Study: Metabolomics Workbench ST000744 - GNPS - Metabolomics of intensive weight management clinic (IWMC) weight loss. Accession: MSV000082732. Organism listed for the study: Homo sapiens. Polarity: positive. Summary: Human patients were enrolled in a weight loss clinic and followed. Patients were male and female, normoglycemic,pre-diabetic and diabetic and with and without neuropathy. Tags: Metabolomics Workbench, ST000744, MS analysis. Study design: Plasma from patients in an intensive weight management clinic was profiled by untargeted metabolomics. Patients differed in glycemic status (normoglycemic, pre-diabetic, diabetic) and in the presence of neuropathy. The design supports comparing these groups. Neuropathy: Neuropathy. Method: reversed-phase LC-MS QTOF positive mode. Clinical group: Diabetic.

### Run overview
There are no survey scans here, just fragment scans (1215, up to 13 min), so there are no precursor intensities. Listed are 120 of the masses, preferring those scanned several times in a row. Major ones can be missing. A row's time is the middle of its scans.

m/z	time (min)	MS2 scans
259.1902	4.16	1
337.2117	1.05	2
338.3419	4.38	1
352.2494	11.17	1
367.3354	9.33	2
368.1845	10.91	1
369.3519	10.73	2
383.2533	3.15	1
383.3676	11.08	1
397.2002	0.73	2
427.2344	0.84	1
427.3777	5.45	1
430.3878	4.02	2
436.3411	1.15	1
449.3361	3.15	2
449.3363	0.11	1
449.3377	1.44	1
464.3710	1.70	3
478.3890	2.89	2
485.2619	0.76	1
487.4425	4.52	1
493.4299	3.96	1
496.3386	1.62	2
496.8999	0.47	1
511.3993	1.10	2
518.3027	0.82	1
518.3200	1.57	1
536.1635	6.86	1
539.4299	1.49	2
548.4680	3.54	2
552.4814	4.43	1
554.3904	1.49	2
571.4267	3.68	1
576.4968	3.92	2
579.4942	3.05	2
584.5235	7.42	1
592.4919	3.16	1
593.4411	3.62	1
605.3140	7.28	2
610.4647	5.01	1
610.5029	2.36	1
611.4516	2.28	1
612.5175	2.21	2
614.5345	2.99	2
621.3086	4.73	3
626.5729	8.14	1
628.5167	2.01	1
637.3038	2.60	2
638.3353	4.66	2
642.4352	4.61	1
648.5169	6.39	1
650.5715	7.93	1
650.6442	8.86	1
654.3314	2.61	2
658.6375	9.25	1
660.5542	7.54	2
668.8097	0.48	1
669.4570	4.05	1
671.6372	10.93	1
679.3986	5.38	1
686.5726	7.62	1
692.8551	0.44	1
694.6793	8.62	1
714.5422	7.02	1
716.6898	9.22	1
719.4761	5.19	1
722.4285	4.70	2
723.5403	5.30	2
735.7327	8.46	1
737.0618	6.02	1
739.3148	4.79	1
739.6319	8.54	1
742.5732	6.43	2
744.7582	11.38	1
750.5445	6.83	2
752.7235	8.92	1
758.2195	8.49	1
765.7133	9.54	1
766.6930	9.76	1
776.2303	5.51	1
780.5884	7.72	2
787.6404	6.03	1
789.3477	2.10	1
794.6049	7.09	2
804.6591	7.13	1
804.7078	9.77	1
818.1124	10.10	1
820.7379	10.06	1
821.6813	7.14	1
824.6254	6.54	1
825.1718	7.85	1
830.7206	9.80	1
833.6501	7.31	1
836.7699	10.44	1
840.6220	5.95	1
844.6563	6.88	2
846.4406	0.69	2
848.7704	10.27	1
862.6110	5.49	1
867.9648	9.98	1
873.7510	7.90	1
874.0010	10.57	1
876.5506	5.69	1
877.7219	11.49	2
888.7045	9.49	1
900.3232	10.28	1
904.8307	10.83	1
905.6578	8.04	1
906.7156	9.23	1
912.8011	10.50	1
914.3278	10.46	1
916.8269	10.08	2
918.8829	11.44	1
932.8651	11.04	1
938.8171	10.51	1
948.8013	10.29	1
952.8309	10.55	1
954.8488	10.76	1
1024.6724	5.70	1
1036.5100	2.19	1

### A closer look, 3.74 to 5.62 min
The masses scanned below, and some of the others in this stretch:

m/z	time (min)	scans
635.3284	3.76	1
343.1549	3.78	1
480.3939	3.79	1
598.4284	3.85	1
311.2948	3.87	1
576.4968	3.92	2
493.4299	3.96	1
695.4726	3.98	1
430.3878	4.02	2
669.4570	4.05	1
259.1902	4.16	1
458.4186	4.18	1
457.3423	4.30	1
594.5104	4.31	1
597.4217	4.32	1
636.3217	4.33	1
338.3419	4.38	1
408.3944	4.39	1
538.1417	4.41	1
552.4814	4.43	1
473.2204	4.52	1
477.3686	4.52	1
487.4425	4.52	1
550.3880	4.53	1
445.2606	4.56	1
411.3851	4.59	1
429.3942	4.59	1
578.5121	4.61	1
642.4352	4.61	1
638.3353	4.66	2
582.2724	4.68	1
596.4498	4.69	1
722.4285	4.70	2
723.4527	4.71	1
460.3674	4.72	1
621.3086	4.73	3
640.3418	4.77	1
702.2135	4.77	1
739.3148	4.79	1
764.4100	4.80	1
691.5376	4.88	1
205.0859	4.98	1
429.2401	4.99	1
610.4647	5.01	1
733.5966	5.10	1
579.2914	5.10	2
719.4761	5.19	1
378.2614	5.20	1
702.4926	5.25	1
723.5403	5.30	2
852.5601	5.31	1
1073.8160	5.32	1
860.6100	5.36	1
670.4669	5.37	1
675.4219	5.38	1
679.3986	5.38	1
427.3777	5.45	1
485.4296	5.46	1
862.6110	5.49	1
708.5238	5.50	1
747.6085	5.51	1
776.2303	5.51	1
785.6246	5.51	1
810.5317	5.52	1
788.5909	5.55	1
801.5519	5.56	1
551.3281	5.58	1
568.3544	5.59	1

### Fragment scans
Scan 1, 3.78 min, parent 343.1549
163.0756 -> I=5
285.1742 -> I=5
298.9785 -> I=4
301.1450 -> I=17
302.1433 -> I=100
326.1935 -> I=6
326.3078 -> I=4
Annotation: Ion formula probably C20H23O5+. Some main peaks are unassigned, so the spectrum may be mixed.

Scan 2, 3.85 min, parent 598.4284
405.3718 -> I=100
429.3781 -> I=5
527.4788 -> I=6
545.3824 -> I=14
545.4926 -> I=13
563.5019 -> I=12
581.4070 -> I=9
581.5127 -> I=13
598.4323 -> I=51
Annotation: Ion C33H60NO8+, likely [M+NH4]+ of C33H56O8; structure open. Estimated probability 0.93.
Peaks:
  m/z 405.3718 C27H49O2+
  m/z 545.3824 C33H53O6+ (loss of 2 H2O + NH3)
  m/z 581.4070 C33H57O8+ (loss of NH3)
  m/z 598.4323 precursor
Structure candidates for C33H56O8 [M+NH4]+, most likely first:
  CCCCCCCCCCCCCCCCCCCCCc1cc(O)cc(OC2OC(C(=O)O)C(O)C(O)C2O)c1 (in silico), p=21%
  something else, p=79%

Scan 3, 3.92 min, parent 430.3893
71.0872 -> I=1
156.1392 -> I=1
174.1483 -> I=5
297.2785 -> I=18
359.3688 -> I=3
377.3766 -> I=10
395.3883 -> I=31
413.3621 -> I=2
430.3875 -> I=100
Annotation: Composition C25H52NO4+; not identified further. A better scan would help confirm this.

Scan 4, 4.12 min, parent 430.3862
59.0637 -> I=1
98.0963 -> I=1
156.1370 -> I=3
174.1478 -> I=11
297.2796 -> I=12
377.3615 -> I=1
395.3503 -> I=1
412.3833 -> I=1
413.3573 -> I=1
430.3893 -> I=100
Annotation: Ion C25H52NO4+, likely [M+H]+ of C25H51NO4; structure open. Estimated probability 0.98. Class: Fatty Acyls.
Peaks:
  m/z 98.0963 C6H12N+
  m/z 156.1370 C9H18NO+
  m/z 174.1478 C9H20NO2+
  m/z 297.2796 C19H37O2+
  m/z 395.3503 C25H47O3+ (loss of H2O + NH3)
  m/z 430.3893 precursor
Structure candidates for C25H51NO4 [M+H]+, most likely first:
  CCCCCCCCCCCCCCCC(=O)OC(C)CN(CC(C)O)CC(C)O (in silico), p=17%
  something else, p=83%

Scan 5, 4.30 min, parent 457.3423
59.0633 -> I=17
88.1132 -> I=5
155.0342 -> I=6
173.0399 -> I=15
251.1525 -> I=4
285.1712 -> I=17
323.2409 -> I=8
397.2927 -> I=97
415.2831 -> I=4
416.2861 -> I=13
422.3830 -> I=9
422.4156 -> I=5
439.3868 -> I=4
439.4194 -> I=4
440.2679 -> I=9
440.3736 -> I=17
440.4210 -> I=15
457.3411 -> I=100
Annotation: Ion formula probably C28H45N2O3+. This ion alone may not settle the call.

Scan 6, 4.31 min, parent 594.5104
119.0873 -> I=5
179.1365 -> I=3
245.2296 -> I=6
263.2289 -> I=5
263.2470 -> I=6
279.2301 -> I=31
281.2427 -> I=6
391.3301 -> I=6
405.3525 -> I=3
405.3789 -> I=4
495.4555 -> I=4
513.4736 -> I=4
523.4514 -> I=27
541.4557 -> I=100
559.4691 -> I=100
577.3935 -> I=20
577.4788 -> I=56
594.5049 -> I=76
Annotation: Ion C36H68NO5+, likely [M+NH4]+ of C36H64O5; structure open. Estimated probability 0.82.
Peaks:
  m/z 279.2301 C18H31O2+
  m/z 523.4514 C36H59O2+
  m/z 559.4691 C36H63O4+ (loss of H2O + NH3)
  m/z 577.4788 C36H65O5+ (loss of NH3)
  m/z 594.5049 precursor

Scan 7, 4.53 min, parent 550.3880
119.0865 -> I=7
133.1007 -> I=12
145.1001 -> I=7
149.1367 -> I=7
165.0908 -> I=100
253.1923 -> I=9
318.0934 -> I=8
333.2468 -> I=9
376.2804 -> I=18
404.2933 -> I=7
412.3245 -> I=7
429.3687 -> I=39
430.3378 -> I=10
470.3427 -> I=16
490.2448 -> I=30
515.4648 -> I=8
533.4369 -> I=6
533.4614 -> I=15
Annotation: Ion formula probably C32H56NO4S+. A better scan would help confirm this. Estimated probability 0.71.
Peaks:
  m/z 119.0865 C9H11+
  m/z 133.1007 C10H13+
  m/z 145.1001 C11H13+
  m/z 165.0908 C10H13O2+
  m/z 333.2468 C18H37O3S+
  m/z 376.2804 C24H40OS+•
  m/z 412.3245 C24H46NO2S+
  m/z 470.3427 C30H48NOS+
Structure candidates for C32H55NO4S [M+H]+, most likely first:
  Cc1c(C)c2c(c(CNC(CS)C(=O)O)c1O)CCC(C)(CCCC(C)CCCC(C)CCCC(C)C)O2, p=11%
  something else, p=89%

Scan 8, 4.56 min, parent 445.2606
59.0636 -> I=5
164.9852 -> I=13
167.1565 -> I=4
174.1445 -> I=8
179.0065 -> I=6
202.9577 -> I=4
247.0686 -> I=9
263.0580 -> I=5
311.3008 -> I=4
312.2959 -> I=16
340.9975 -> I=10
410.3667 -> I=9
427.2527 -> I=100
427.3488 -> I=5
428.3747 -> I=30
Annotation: Formula candidates: C23H41O6S+, score 0.52. Top candidate: [M+H]+ of C23H40O6S. If C23H41O6S+: assigned product ions: 427.2527 C23H39O5S+, 263.0580 C10H15O6S+, 164.9852 C4H5O5S+.

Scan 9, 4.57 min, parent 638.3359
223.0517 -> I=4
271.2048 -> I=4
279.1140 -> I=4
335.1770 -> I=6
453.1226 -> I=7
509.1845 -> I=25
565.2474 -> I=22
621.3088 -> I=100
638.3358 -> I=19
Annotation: Ion formula probably C33H54NO7P2+. Estimated probability 0.59.
Peaks:
  m/z 279.1140 C15H20O3P+
  m/z 453.1226 C21H27O7P2+
  m/z 509.1845 C25H35O7P2+
  m/z 565.2474 C29H43O7P2+ (loss of C4H11N)
  m/z 621.3088 C33H51O7P2+ (loss of NH3)
  m/z 638.3358 precursor
Structure candidates for C33H50O7P2 [M+NH4]+, most likely first:
  CC(C)(C)c1ccc(OP2OCC3(CO2)COP(=O)(Oc2ccc(C(C)(C)C)cc2C(C)(C)C)OC3)c(C(C)(C)C)c1, p=39%
  something else, p=61%

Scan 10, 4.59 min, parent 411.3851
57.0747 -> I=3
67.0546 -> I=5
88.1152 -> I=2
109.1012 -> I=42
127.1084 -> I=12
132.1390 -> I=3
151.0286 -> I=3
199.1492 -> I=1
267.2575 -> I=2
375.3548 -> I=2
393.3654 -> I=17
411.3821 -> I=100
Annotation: Ion formula probably C26H51O3+. A better scan would help confirm this. Estimated probability 0.87.
Peaks:
  m/z 67.0546 C5H7+
  m/z 109.1012 C8H13+
  m/z 411.3821 precursor

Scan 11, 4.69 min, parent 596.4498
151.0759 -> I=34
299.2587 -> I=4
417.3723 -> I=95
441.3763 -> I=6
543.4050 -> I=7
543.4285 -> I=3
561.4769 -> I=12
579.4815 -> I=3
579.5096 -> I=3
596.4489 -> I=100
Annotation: Ion C34H62NO7+, likely [M+NH4]+ of C34H58O7; structure open. Estimated probability 0.97. Class: Prenol lipids.
Peaks:
  m/z 151.0759 C9H11O2+
  m/z 299.2587 C18H35O3+
  m/z 417.3723 C28H49O2+
  m/z 543.4050 C34H55O5+ (loss of 2 H2O + NH3)
  m/z 596.4489 precursor
Structure candidates for C34H58O7 [M+NH4]+, most likely first:
  Cc1c(OC2OC(CO)C(O)C(O)C2O)cc2c(c1C)OC(C)(CCCC(C)CCCC(C)CCCC(C)C)CC2 (in silico), p=8%
  Cc1c(C)c2c(c(C3OC(CO)C(O)C(O)C3O)c1O)CCC(C)(CCCC(C)CCCC(C)CCCC(C)C)O2, p=5%
  something else, p=87%

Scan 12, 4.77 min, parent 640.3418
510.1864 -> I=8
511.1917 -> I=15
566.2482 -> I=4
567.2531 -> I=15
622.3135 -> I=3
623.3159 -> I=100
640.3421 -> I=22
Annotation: Formula candidates: C31H50N3O11+, score 0.24. Precursor loses NH3 to 623.3159.

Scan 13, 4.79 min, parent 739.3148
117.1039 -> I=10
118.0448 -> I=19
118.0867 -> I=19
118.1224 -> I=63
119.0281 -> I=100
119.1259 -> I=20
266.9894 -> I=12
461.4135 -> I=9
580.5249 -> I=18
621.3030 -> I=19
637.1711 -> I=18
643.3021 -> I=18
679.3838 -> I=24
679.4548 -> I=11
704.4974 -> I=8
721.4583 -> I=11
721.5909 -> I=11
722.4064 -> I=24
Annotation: By mass alone: 118.1224 C6H16NO+, 118.0867 C5H12NO2+.

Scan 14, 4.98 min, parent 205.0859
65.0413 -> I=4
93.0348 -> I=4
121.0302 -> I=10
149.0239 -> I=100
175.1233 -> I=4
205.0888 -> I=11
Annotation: Composition C12H13O3+; not identified further. Estimated probability 1.00. Class: Benzene and substituted derivatives.
Peaks:
  m/z 149.0239 C8H5O3+ (loss of C4H8)

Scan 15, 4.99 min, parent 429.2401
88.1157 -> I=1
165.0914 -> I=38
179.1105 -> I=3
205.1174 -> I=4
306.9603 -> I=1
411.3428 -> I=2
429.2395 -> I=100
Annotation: Ion C24H38KO4+, likely [M+K]+ of C24H38O4; structure open. This ion alone may not settle the call. Estimated probability 0.72.
Peaks:
  m/z 165.0914 C10H13O2+
  m/z 429.2395 precursor

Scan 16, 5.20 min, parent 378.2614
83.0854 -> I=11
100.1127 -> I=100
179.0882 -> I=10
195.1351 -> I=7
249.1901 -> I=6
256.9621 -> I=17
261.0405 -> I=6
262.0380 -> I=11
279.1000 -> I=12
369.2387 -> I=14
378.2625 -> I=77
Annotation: Ion formula probably C22H36NO4+. A better scan would help confirm this. Estimated probability 0.78.
Peaks:
  m/z 83.0854 C6H11+
  m/z 100.1127 C6H14N+
  m/z 378.2625 precursor

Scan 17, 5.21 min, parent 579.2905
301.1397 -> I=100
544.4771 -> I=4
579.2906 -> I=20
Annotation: Ion formula probably C32H44NaO8+. A better scan would help confirm this. Estimated probability 0.85.
Peaks:
  m/z 301.1397 C16H22NaO4+
  m/z 579.2906 precursor

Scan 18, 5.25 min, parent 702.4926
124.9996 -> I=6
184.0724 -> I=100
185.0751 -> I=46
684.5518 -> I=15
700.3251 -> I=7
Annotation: Ion formula probably C36H72NNaO8P+. What was isolated is the M+2 isotope of that ion. Estimated probability 0.73.

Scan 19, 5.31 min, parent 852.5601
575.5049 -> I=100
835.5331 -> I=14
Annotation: Lipid: PI 34:2 (C43H79O13P, [M+NH4]+).
Peaks:
  m/z 575.5049 C37H67O4+
  m/z 835.5331 C43H80O13P+ (loss of NH3)

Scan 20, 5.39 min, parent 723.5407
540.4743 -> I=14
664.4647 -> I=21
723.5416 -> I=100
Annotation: Tentatively the lipid SM 34:2;O2 (C39H77N2O6P, [M+Na]+). Estimated probability 0.56.
Peaks:
  m/z 664.4647 C36H68NNaO6P+ (loss of C3H9N)
  m/z 723.5416 precursor

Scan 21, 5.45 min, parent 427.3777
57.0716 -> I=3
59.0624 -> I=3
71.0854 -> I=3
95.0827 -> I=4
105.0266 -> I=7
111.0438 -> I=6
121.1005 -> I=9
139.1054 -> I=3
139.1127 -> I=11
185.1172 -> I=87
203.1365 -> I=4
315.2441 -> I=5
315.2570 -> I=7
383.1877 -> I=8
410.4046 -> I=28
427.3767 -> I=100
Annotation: Ion C26H51O4+, likely [M+H]+ of C26H50O4; structure open. Estimated probability 0.89. Class: Fatty Acyls. A better scan would help confirm this.
Peaks:
  m/z 111.0438 C6H7O2+
  m/z 121.1005 C9H13+
  m/z 139.1127 C9H15O+
  m/z 185.1172 C10H17O3+
  m/z 427.3767 precursor
Structure candidates for C26H50O4 [M+H]+, most likely first:
  Dioctyl sebacate, CCCCCCCCOC(=O)CCCCCCCCC(=O)OCCCCCCCC, p=28%
  bis (2ethylhexyl) sebacate, CCCCC(CC)COC(=O)CCCCCCCCC(=O)OCC(CC)CCCC, p=6%
  something else, p=66%

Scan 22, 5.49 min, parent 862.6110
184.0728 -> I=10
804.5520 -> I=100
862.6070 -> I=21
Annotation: Ion formula probably C46H86NO13+. What was isolated is the M+2 isotope of that ion.

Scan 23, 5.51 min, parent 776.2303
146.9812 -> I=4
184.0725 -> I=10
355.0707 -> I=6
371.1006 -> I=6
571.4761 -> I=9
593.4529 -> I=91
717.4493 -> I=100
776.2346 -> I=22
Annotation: Likely siloxane background ion. A better scan would help confirm this. Estimated probability 0.93.

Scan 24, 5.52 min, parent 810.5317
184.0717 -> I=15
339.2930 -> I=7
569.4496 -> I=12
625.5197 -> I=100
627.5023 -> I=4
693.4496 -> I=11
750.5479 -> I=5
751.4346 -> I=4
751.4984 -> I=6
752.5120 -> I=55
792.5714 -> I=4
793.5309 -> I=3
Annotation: Lipid: PS 38:5 (C44H76NO10P, [M+H]+). Sum composition; the individual chains are not resolved.
Peaks:
  m/z 693.4496 C39H66O8P+

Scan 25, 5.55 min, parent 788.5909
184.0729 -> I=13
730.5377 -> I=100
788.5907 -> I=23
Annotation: Ion formula probably C42H83N3O8P+. Estimated probability 0.58.
Peaks:
  m/z 184.0729 C5H15NO4P+
  m/z 730.5377 C40H77NO8P+ (loss of C2H6N2)
  m/z 788.5907 precursor
Structure candidates for C42H82N3O8P [M+H]+, most likely first:
  CCCCCCCCCCCCCCCC(=O)OCC(COP(=O)([O-])OCC[N+](C)(C)C)OC(=O)CCCCCCCCCCCCC1(CCCC)N=N1, p=14%
  CCCCCCCCCCCCCCCCCC(=O)OCC(COP(=O)([O-])OCC[N+](C)(C)C)OC(=O)CCCCCCCCCCC1(CCCC)N=N1, p=5%
  CCCCCCCCCCCCCCCCCC(=O)OCC(COP(=O)([O-])OCC[N+](C)(C)C)OC(=O)CCCCC1(CCCCCCCCCC)N=N1, p=3%
  something else, p=78%

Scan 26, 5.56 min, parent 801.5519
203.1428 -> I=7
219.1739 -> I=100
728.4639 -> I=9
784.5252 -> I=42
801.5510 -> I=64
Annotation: [M+NH4]+ of C48H69N3O6; best candidate, uncertain: Irganox 3114, CC(C)(C)c1cc(Cn2c(=O)n(Cc3cc(C(C)(C)C)c(O)c(C(C)(C)C)c3)c(=O)n(Cc3cc(C(C)(C)C)c(O)c(C(C)(C)C)c3)c2=O)cc(C(C)(C)C)c1O. Estimated probability 0.66. Class: Benzene and substituted derivatives.
Peaks:
  m/z 203.1428 C14H19O+
  m/z 219.1739 C15H23O+
  m/z 728.4639 C44H62N3O6+ (loss of C4H11N)
  m/z 784.5252 C48H70N3O6+ (loss of NH3)
  m/z 801.5510 precursor
Structure candidates for C48H69N3O6 [M+NH4]+, most likely first:
  Irganox 3114, CC(C)(C)c1cc(Cn2c(=O)n(Cc3cc(C(C)(C)C)c(O)c(C(C)(C)C)c3)c(=O)n(Cc3cc(C(C)(C)C)c(O)c(C(C)(C)C)c3)c2=O)cc(C(C)(C)C)c1O, p=66%
  something else, p=34%

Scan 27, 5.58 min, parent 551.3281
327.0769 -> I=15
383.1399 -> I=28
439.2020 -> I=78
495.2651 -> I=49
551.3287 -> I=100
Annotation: [M+H]+ of C34H47O4P; best candidate, uncertain: bis(2,4-ditert-butylphenyl) phenyl phosphate, CC(C)(C)c1ccc(OP(=O)(Oc2ccccc2)Oc2ccc(C(C)(C)C)cc2C(C)(C)C)c(C(C)(C)C)c1. Estimated probability 0.55. Class: Organic phosphoric acids and derivatives.
Peaks:
  m/z 327.0769 C18H16O4P+
  m/z 383.1399 C22H24O4P+
  m/z 439.2020 C26H32O4P+
  m/z 495.2651 C30H40O4P+ (loss of C4H8)
  m/z 551.3287 precursor
Structure candidates for C34H47O4P [M+H]+, most likely first:
  bis(2,4-ditert-butylphenyl) phenyl phosphate, CC(C)(C)c1ccc(OP(=O)(Oc2ccccc2)Oc2ccc(C(C)(C)C)cc2C(C)(C)C)c(C(C)(C)C)c1, p=55%
  something else, p=45%

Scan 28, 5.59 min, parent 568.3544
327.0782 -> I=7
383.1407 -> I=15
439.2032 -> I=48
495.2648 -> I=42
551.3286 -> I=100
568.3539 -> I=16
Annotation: Comes out with scan 27, and together they fit one molecule, C34H47O4P, as [M+H]+ there and [M+NH4]+ here. The ion is then C34H51NO4P+.
Peaks:
  m/z 327.0782 C18H16O4P+
  m/z 383.1407 C22H24O4P+
  m/z 439.2032 C26H32O4P+
  m/z 495.2648 C30H40O4P+ (loss of C4H11N)
  m/z 551.3286 C34H48O4P+ (loss of NH3)
  m/z 568.3539 precursor
Structure candidates for C34H47O4P [M+NH4]+, most likely first:
  bis(2,4-ditert-butylphenyl) phenyl phosphate, CC(C)(C)c1ccc(OP(=O)(Oc2ccccc2)Oc2ccc(C(C)(C)C)cc2C(C)(C)C)c(C(C)(C)C)c1, p=22%
  CC(C)(C)c1ccc(OP(=O)(Oc2ccc(C(C)(C)C)cc2)Oc2ccc(C(C)(C)C)cc2C(C)(C)C)cc1 (in silico), p=12%
  something else, p=66%

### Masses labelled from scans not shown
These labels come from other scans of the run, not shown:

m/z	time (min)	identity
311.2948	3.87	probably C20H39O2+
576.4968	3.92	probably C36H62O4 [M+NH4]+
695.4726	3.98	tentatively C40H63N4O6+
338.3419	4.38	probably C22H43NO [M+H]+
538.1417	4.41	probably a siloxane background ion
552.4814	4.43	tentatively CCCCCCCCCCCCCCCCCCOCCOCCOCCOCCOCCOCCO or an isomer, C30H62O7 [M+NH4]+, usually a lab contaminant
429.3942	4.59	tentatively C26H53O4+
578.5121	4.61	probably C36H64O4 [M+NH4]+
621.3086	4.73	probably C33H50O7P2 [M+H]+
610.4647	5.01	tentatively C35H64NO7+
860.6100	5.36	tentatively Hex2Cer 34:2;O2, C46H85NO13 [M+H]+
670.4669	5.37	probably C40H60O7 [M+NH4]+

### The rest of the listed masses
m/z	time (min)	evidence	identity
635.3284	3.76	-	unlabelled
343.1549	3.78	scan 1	tentatively C20H23O5+ (the spectrum may be mixed)
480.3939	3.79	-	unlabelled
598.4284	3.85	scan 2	probably C33H56O8 [M+NH4]+
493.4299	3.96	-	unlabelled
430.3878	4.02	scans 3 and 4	probably C25H51NO4 [M+H]+
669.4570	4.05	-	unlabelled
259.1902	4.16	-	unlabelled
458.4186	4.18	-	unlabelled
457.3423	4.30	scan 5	tentatively C28H45N2O3+
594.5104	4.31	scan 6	probably C36H64O5 [M+NH4]+
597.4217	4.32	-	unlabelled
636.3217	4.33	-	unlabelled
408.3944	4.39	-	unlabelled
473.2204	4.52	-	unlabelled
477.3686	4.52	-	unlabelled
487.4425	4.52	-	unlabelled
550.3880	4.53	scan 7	tentatively C32H56NO4S+
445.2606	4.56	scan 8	unlabelled
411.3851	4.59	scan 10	tentatively C26H51O3+
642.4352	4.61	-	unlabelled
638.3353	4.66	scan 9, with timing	probably [M+NH4]+ of the molecule that gives 621.3086 (C33H50O7P2)
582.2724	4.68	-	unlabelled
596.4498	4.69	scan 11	probably C34H58O7 [M+NH4]+
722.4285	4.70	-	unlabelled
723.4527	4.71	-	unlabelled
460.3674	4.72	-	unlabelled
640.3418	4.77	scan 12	unlabelled
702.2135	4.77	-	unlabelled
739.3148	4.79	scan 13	unlabelled
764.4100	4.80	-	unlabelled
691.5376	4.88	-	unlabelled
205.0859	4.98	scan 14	C12H13O3+
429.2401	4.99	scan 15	probably C24H38O4 [M+K]+
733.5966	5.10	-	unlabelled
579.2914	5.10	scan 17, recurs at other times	tentatively C32H44NaO8+ (perhaps background, or a peak's tail)
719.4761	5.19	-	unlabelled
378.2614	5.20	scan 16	tentatively C22H36NO4+
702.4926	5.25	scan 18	perhaps an isotope peak of C36H72NNaO8P+
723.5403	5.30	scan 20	tentatively SM 34:2;O2, C39H77N2O6P [M+Na]+
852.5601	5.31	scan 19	PI 34:2, C43H79O13P [M+NH4]+
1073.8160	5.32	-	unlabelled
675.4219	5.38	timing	probably [M+Na]+ of the molecule that gives 670.4669 (C40H60O7)
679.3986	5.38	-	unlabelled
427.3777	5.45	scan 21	probably C26H50O4 [M+H]+
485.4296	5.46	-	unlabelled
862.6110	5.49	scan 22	perhaps an isotope peak of C46H86NO13+
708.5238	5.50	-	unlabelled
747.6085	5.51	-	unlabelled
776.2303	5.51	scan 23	probably a siloxane background ion
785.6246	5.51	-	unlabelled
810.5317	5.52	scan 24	PS 38:5, C44H76NO10P [M+H]+
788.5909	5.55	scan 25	tentatively C42H83N3O8P+
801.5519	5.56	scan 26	tentatively Irganox 3114, C48H69N3O6 [M+NH4]+, usually a lab contaminant
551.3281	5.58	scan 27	tentatively bis(2,4-ditert-butylphenyl) phenyl phosphate, C34H47O4P [M+H]+, usually a lab contaminant
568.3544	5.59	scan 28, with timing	probably [M+NH4]+ of the molecule that gives 551.3281 (tentatively bis(2,4-ditert-butylphenyl) phenyl phosphate), usually a lab contaminant

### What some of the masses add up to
- At 4.73 min, 2 masses probably come from one molecule, C33H50O7P2: 621.3086 [M+H]+ and 638.3353 [M+NH4]+.
- At 5.37 min, 2 masses probably come from one molecule, C40H60O7: 670.4669 [M+NH4]+ and 675.4219 [M+Na]+.
- At 5.58 min, 2 masses probably come from one molecule, tentatively bis(2,4-ditert-butylphenyl) phenyl phosphate (C34H47O4P), usually a lab contaminant: 551.3281 [M+H]+ and 568.3544 [M+NH4]+.